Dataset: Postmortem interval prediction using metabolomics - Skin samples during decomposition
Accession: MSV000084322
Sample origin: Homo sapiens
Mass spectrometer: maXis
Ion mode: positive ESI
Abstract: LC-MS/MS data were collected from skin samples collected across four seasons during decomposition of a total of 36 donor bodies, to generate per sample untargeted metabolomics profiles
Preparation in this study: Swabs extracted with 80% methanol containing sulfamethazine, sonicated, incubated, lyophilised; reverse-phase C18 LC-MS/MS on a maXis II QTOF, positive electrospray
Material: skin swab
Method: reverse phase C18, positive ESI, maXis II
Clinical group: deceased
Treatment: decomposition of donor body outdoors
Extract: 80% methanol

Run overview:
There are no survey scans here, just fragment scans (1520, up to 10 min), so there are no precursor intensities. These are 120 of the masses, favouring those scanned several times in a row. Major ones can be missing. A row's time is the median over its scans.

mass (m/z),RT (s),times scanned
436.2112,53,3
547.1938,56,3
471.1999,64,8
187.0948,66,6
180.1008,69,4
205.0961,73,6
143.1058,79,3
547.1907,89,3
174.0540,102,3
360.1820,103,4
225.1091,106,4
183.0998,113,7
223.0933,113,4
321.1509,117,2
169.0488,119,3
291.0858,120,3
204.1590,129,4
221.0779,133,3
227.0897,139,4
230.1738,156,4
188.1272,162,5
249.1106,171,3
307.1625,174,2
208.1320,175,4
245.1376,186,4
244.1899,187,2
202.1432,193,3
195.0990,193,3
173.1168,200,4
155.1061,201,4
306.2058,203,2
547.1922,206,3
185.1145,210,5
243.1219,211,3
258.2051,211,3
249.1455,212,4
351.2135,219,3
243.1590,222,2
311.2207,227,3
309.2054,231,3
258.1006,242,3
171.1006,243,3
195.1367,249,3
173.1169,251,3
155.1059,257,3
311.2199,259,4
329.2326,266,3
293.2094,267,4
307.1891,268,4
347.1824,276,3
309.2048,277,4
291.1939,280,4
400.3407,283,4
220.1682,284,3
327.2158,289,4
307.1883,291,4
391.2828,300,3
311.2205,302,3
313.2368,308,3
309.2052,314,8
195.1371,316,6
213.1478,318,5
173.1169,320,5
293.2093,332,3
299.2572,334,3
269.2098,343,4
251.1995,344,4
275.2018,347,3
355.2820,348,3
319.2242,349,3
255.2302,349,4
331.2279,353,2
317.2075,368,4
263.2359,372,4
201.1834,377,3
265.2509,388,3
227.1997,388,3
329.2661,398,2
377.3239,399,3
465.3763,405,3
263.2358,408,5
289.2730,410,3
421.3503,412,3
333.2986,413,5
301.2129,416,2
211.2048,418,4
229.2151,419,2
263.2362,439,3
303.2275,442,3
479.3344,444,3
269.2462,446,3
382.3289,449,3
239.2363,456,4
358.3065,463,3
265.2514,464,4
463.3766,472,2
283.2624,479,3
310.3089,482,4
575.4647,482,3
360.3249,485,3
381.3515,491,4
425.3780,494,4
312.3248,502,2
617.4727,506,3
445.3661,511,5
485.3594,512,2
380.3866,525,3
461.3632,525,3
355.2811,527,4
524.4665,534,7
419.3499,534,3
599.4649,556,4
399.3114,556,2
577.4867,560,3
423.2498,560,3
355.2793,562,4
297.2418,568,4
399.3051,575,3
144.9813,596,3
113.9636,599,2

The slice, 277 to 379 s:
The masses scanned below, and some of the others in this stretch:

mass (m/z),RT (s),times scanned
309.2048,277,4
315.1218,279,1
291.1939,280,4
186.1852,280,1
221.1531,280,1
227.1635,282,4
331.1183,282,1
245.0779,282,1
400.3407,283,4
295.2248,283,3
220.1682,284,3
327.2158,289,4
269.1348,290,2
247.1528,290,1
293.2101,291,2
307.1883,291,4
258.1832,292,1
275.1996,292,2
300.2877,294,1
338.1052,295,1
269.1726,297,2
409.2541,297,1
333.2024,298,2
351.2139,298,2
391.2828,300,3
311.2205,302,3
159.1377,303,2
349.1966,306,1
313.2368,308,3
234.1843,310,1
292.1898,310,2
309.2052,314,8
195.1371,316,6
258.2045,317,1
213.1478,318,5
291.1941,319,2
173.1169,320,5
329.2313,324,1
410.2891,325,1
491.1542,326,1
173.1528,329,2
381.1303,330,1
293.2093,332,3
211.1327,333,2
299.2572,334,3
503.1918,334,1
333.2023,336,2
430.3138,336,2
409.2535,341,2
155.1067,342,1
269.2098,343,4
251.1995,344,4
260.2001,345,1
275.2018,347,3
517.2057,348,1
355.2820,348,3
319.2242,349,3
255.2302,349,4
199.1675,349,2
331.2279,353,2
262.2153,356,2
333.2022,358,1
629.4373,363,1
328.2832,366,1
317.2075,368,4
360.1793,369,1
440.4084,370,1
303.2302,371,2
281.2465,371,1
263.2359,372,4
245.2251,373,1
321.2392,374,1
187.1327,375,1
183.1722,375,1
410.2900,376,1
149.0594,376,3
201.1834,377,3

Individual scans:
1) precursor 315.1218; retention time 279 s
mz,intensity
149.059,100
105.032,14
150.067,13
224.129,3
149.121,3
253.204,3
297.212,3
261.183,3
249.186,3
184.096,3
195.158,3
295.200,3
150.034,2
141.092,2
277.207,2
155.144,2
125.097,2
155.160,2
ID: [M+H]+ of C18H18O5, probably Diethylene glycol dibenzoate, O=C(OCCOCCOC(=O)c1ccccc1)c1ccccc1. This scan alone may not settle the call.
Structure candidates for C18H18O5 [M+H]+, most likely first: Diethylene glycol dibenzoate, O=C(OCCOCCOC(=O)c1ccccc1)c1ccccc1 0.85; other 0.15
Annotated peaks: m/z 149.059 C9H9O2+ (*CCOC(=O)c1ccccc1); m/z 105.032 C7H5O+ benzoyl

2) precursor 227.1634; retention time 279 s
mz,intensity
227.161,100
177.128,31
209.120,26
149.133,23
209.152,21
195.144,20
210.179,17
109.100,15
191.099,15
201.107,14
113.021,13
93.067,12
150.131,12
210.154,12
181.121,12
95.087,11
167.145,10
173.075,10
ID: Precursor loses C2H6O to 181.121, C2H4O2 to 167.145. By mass alone: 167.145 C11H19O+, 149.133 C11H17+, 95.087 C7H11+.

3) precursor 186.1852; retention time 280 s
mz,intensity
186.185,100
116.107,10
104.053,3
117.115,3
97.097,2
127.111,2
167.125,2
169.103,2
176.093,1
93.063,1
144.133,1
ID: Best ion formula, uncertain: C11H24NO+.
Structure candidates for C11H23NO [M+H]+, most likely first: N-pentylhexanamide, CCCCCNC(=O)CCCCC 0.16; other 0.84
Annotated peaks: m/z 186.185 C11H24NO+ (precursor); m/z 127.111 C8H15O+ (loss of C3H9N); m/z 116.107 C6H14NO+ (loss of C5H10)

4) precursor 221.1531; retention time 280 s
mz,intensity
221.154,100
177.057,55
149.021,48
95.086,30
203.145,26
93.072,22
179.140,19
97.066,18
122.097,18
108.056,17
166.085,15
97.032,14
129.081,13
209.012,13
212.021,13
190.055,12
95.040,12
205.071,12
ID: Best ion formula, uncertain: C14H21O2+. Some main peaks are unassigned, so the spectrum may be mixed.

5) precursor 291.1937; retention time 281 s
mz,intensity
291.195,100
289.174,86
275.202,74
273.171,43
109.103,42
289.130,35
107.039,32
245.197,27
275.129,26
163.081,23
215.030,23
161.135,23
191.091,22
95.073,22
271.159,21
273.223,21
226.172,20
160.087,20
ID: Best ion formula, uncertain: C18H27O3+. This scan alone may not settle the call. Some main peaks are unassigned, so the spectrum may be mixed.

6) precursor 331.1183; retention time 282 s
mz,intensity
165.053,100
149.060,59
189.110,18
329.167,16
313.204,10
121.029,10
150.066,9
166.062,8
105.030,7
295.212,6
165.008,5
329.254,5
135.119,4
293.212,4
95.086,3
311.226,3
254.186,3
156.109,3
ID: Ion C18H19O6+, likely [M+H]+ of C18H18O6; structure open. Class: Benzene and substituted derivatives. This scan alone may not settle the call.
Structure candidates for C18H18O6 [M+H]+, most likely first: O=C(OCCOCCOC(=O)c1ccc(O)cc1)c1ccccc1 (in silico) 0.07; O=C(OCCOCCOC(=O)c1ccccc1O)c1ccccc1 (in silico) 0.04; other 0.89
Annotated peaks: m/z 165.053 C9H9O3+; m/z 149.060 C9H9O2+; m/z 121.029 C7H5O2+

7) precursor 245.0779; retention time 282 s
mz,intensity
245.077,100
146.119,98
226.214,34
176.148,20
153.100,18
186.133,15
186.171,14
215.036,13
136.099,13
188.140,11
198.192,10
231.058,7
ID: The ion is C12H14NaO4+. This ion alone may not settle the call. Some main peaks are unassigned, so the spectrum may be mixed.

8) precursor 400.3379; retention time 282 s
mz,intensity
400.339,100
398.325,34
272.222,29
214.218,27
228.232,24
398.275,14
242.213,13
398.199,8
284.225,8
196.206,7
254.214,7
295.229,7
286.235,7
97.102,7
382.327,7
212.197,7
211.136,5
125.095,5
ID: Best ion formula, uncertain: C23H46NO4+. This scan alone may not settle the call.
Annotated peaks: m/z 400.339 C23H46NO4+ (precursor); m/z 286.235 C16H32NO3+; m/z 284.225 C16H30NO3+; m/z 272.222 C15H30NO3+; m/z 254.214 C15H28NO2+; m/z 242.213 C14H28NO2+; m/z 228.232 C14H30NO+; m/z 214.218 C13H28NO+; m/z 196.206 C13H26N+; m/z 125.095 C8H13O+; m/z 97.102 C7H13+

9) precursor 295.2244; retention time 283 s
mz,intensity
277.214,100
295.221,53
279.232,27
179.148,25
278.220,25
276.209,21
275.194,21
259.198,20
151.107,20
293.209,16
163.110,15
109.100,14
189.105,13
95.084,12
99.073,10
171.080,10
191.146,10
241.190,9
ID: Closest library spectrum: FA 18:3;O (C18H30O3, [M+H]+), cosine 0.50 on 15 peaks; too weak to name it. Tentative formulas, best first: C18H31O3+, score 0.88. If right, neutral C18H30O3, [M+H]+. If C18H31O3+: fragments: 277.214 C18H29O2+, 109.100 C8H13+, 95.084 C7H11+. Precursor loses H2O to 277.214.

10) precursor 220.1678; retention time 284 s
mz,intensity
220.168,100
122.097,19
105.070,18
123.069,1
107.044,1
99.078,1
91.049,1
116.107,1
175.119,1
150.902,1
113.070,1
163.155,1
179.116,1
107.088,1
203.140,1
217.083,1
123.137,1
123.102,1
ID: Ion C14H22NO+, likely [M+H]+ of C14H21NO; structure open. This scan alone may not settle the call.
Structure candidates for C14H21NO [M+H]+, most likely first: 4-methyl-N-(2-phenylethyl)pentanamide, CC(C)CCC(=O)NCCc1ccccc1 (in silico) 0.14; other 0.86
Annotated peaks: m/z 220.168 C14H22NO+ (precursor); m/z 122.097 C8H12N+ (loss of C6H10O); m/z 116.107 C6H14NO+; m/z 105.070 C8H9+

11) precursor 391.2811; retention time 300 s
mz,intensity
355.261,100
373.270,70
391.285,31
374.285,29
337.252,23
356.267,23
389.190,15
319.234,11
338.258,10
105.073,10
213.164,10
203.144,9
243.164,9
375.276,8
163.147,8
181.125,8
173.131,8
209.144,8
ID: Ion C24H39O4+, likely [M+H]+ of C24H38O4; structure open.
Annotated peaks: m/z 391.285 C24H39O4+ (precursor); m/z 373.270 C24H37O3+ (loss of H2O); m/z 355.261 C24H35O2+ (loss of 2 H2O); m/z 337.252 C24H33O+ (loss of 3 H2O); m/z 213.164 C16H21+; m/z 203.144 C14H19O+; m/z 173.131 C13H17+; m/z 163.147 C12H19+

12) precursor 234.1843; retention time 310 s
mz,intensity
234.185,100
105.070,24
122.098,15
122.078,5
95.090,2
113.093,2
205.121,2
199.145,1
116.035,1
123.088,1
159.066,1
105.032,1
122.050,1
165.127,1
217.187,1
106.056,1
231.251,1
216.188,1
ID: Tentative formulas, best first: C15H24NO+, score 0.64. If right, neutral C15H23NO, [M+H]+. If C15H24NO+: fragments: 165.127 C11H17O+, 122.098 C8H12N+, 105.070 C8H9+, 105.032 C7H5O+.

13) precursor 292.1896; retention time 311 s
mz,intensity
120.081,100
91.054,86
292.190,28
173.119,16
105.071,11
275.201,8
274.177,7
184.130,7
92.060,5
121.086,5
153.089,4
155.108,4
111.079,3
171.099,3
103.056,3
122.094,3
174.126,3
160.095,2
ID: The ion is C17H26NO3+.
Annotated peaks: m/z 292.190 C17H26NO3+ (precursor); m/z 173.119 C9H17O3+; m/z 155.108 C9H15O2+; m/z 120.081 C8H10N+; m/z 105.071 C8H9+; m/z 91.054 C7H7+

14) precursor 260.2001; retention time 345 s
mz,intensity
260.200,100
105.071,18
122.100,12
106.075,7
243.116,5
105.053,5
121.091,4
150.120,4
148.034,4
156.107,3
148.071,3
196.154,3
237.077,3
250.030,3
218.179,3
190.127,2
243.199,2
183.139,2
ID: Best ion formula, uncertain: C17H26NO+.

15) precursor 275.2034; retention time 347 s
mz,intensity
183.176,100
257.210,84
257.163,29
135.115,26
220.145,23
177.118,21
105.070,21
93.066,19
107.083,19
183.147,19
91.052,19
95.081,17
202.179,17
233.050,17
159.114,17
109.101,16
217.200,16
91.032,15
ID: By mass alone: 105.070 C8H9+.

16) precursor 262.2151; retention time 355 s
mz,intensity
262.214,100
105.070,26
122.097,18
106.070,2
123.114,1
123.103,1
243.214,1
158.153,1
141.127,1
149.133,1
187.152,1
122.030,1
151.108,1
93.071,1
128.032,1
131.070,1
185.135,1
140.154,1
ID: Ion C17H28NO+, likely [M+H]+ of C17H27NO; structure open.
Structure candidates for C17H27NO [M+H]+, most likely first: N-(2-phenylethyl)nonanamide, CCCCCCCCC(=O)NCCc1ccccc1 (in silico) 0.17; 7-methyl-N-(2-phenylethyl)octanamide, CC(C)CCCCCC(=O)NCCc1ccccc1 0.05; other 0.78
Annotated peaks: m/z 262.214 C17H28NO+ (precursor); m/z 122.097 C8H12N+; m/z 105.070 C8H9+

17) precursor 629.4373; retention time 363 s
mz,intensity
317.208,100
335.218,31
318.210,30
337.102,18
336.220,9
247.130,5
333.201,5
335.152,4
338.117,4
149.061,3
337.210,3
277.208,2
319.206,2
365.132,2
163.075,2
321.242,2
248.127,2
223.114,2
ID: Ion C36H62NaO7+, likely [M+Na]+ of C36H62O7; structure open.
Annotated peaks: m/z 333.201 C18H30NaO4+; m/z 247.130 C13H20NaO3+

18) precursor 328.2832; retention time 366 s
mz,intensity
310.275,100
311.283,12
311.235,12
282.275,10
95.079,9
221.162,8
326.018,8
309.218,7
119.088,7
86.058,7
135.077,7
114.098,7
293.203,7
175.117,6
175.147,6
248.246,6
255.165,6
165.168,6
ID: The ion is C19H38NO3+.
Annotated peaks: m/z 310.275 C19H36NO2+ (loss of H2O); m/z 175.147 C13H19+

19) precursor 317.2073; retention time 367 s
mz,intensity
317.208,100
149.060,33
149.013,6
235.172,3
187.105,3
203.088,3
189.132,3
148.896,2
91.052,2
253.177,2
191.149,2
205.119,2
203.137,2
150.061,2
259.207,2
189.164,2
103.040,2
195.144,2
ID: Best ion formula, uncertain: C20H29O3+. This scan alone may not settle the call.
Annotated peaks: m/z 317.208 C20H29O3+ (precursor); m/z 259.207 C18H27O+ (loss of C2H2O2); m/z 189.164 C14H21+; m/z 149.060 C9H9O2+; m/z 103.040 C4H7O3+

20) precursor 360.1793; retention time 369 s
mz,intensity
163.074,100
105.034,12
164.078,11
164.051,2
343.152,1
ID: [M+NH4]+ of C20H22O5; best candidate, uncertain: Di(propylene glycol) dibenzoate, CC(COCC(C)OC(=O)c1ccccc1)OC(=O)c1ccccc1.
Structure candidates for C20H22O5 [M+NH4]+, most likely first: Di(propylene glycol) dibenzoate, CC(COCC(C)OC(=O)c1ccccc1)OC(=O)c1ccccc1 0.63; 2-(2-benzoyloxypropoxy)propyl benzoate, CC(COC(=O)c1ccccc1)OCC(C)OC(=O)c1ccccc1 0.14; 2-(1-benzoyloxypropan-2-yloxy)propyl benzoate, CC(COC(=O)c1ccccc1)OC(C)COC(=O)c1ccccc1 0.06; 3-(3-benzoyloxypropoxy)propyl benzoate, O=C(OCCCOCCCOC(=O)c1ccccc1)c1ccccc1 0.04; other 0.13
Annotated peaks: m/z 163.074 C10H11O2+; m/z 105.034 C7H5O+

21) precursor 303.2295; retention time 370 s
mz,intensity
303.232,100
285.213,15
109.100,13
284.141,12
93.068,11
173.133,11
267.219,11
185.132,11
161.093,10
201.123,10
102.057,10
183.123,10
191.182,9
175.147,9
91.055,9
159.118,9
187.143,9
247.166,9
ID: The ion is C18H32NaO2+. This ion alone may not settle the call.

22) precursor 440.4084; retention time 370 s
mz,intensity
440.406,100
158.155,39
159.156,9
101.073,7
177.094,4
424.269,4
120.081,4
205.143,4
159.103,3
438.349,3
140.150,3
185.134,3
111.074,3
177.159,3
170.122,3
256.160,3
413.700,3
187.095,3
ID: Best ion formula, uncertain: C27H54NO3+.
Annotated peaks: m/z 440.406 C27H54NO3+ (precursor); m/z 185.134 C14H17+; m/z 159.103 C8H15O3+; m/z 158.155 C9H20NO+; m/z 120.081 C8H10N+

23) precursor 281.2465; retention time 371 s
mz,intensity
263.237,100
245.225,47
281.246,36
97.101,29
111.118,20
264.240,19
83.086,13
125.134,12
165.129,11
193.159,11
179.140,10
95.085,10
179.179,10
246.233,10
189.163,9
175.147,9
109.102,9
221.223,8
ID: Ion C18H33O2+, likely [M+H]+ of C18H32O2; structure open. Class: Fatty Acyls.
Annotated peaks: m/z 281.246 C18H33O2+ (precursor); m/z 263.237 C18H31O+ (loss of H2O); m/z 245.225 C18H29+ (loss of 2 H2O); m/z 193.159 C13H21O+ (loss of C5H12O); m/z 179.179 C13H23+; m/z 165.129 C11H17O+; m/z 125.134 C9H17+; m/z 111.118 C8H15+; m/z 109.102 C8H13+; m/z 97.101 C7H13+; m/z 95.085 C7H11+; m/z 83.086 C6H11+

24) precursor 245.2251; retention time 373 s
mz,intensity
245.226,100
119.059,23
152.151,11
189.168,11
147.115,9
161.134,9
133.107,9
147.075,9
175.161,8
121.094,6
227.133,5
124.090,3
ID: Best ion formula, uncertain: C18H29+. This scan alone may not settle the call.

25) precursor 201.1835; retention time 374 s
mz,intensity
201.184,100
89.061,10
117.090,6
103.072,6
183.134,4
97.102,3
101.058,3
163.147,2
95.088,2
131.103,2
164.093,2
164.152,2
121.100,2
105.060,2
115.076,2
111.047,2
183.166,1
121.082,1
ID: Best ion formula, uncertain: C12H25O2+.

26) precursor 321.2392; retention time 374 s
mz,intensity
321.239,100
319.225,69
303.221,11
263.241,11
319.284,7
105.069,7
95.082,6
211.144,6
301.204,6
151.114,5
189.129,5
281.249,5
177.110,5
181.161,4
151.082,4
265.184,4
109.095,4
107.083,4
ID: Best ion formula, uncertain: C20H33O3+. This scan alone may not settle the call.

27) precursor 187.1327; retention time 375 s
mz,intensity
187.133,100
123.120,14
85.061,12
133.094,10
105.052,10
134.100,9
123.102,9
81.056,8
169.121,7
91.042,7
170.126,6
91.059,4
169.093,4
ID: The ion is C10H19O3+. This scan alone may not settle the call.

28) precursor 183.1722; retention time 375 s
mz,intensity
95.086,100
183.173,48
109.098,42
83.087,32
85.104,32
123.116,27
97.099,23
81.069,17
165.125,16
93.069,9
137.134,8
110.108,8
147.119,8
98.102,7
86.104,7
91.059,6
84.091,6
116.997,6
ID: Ion C12H23O+, likely [M+H]+ of C12H22O; structure open. This scan alone may not settle the call.
Annotated peaks: m/z 183.173 C12H23O+ (precursor); m/z 137.134 C10H17+ (loss of C2H6O); m/z 123.116 C9H15+ (loss of C3H8O); m/z 95.086 C7H11+ (loss of C5H12O); m/z 93.069 C7H9+; m/z 83.087 C6H11+; m/z 81.069 C6H9+

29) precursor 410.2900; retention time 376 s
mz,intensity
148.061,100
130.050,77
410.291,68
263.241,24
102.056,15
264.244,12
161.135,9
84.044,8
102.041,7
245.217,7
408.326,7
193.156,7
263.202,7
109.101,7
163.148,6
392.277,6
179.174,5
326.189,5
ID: Ion C23H40NO5+, likely [M+H]+ of C23H39NO5; structure open. Class: Carboxylic acids and derivatives.
Annotated peaks: m/z 410.291 C23H40NO5+ (precursor); m/z 392.277 C23H38NO4+ (loss of H2O); m/z 263.202 C17H27O2+; m/z 163.148 C12H19+; m/z 148.061 C5H10NO4+; m/z 130.050 C5H8NO3+; m/z 109.101 C8H13+; m/z 102.056 C4H8NO2+; m/z 84.044 C4H6NO+

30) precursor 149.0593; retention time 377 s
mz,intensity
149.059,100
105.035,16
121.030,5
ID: The ion is C9H9O2+.
Structure candidates, most likely first: 2-Hydroxyethyl benzoate, O=C(OCCO)c1ccccc1 as [M+H-H2O]+ 0.06; Vinyl benzoate, C=COC(=O)c1ccccc1 as [M+H]+ 0.06; other 0.88
Annotated peaks: m/z 149.059 C9H9O2+ (precursor); m/z 121.030 C7H5O2+ (loss of C2H4); m/z 105.035 C7H5O+ (loss of C2H4O)

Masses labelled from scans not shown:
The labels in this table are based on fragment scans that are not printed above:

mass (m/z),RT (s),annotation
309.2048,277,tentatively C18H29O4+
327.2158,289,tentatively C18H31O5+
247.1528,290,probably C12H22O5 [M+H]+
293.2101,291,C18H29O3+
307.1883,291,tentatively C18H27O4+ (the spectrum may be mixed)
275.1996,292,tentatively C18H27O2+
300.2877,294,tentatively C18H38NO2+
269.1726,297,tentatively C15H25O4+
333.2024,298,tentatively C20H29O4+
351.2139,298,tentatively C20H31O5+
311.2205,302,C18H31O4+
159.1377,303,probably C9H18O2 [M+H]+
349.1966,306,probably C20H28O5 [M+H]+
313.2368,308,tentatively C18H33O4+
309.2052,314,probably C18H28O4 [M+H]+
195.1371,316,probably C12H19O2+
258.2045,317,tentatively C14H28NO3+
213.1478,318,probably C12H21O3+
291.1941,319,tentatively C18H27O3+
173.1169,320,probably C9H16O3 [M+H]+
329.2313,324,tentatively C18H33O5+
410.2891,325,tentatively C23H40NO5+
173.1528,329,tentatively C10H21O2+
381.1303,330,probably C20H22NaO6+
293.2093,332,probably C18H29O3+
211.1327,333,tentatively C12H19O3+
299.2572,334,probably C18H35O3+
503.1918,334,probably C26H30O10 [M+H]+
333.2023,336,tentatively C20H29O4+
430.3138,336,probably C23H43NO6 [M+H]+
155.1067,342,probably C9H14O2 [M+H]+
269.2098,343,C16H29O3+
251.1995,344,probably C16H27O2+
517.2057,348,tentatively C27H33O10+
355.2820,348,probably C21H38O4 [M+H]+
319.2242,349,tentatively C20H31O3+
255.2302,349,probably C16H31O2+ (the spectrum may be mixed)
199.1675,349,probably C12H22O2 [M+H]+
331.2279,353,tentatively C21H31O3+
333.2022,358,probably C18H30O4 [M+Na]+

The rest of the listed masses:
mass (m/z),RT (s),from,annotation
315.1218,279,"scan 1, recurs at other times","likely Diethylene glycol dibenzoate, C18H18O5 [M+H]+, usually a lab contaminant (perhaps background, or a peak's tail)"
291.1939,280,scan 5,tentatively C18H27O3+ (the spectrum may be mixed)
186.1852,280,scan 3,tentatively C11H24NO+
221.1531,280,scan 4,tentatively C14H21O2+ (the spectrum may be mixed)
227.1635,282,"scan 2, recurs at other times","no label (perhaps background, or a peak's tail)"
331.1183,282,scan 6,probably C18H18O6 [M+H]+
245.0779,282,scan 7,probably C12H14NaO4+ (the spectrum may be mixed)
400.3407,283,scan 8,tentatively C23H46NO4+
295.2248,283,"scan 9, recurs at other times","no label (perhaps background, or a peak's tail)"
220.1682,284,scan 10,probably C14H21NO [M+H]+
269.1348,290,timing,probably [M+Na]+ of the molecule that gives 247.1528 (C12H22O5)
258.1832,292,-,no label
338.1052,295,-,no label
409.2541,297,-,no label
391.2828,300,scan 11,probably C24H38O4 [M+H]+
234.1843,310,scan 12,no label
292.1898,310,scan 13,C17H26NO3+
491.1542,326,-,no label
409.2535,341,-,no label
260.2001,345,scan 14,tentatively C17H26NO+
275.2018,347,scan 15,no label
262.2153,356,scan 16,probably C17H27NO [M+H]+
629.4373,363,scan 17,probably C36H62O7 [M+Na]+
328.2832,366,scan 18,C19H38NO3+
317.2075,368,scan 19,tentatively C20H29O3+
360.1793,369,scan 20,"tentatively Di(propylene glycol) dibenzoate, C20H22O5 [M+NH4]+, usually a lab contaminant"
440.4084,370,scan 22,tentatively C27H54NO3+
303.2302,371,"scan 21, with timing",probably [M+Na]+ of the molecule that gives 281.2465 (C18H32O2)
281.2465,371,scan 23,probably C18H32O2 [M+H]+
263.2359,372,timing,probably [M+H-H2O]+ of the molecule that gives 281.2465 (C18H32O2)
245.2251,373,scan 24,tentatively C18H29+
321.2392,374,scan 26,tentatively C20H33O3+
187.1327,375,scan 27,probably C10H19O3+
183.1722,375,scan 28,probably C12H22O [M+H]+
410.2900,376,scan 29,probably C23H39NO5 [M+H]+
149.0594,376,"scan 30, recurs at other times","C9H9O2+ (perhaps background, or a peak's tail)"
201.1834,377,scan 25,tentatively C12H25O2+

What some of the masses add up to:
- At 290 s, 2 masses probably come from one molecule, C12H22O5: 247.1528 [M+H]+ and 269.1348 [M+Na]+.
- At 371 s, 3 masses probably come from one molecule, C18H32O2: 281.2465 [M+H]+, 303.2302 [M+Na]+ and 263.2359 [M+H-H2O]+.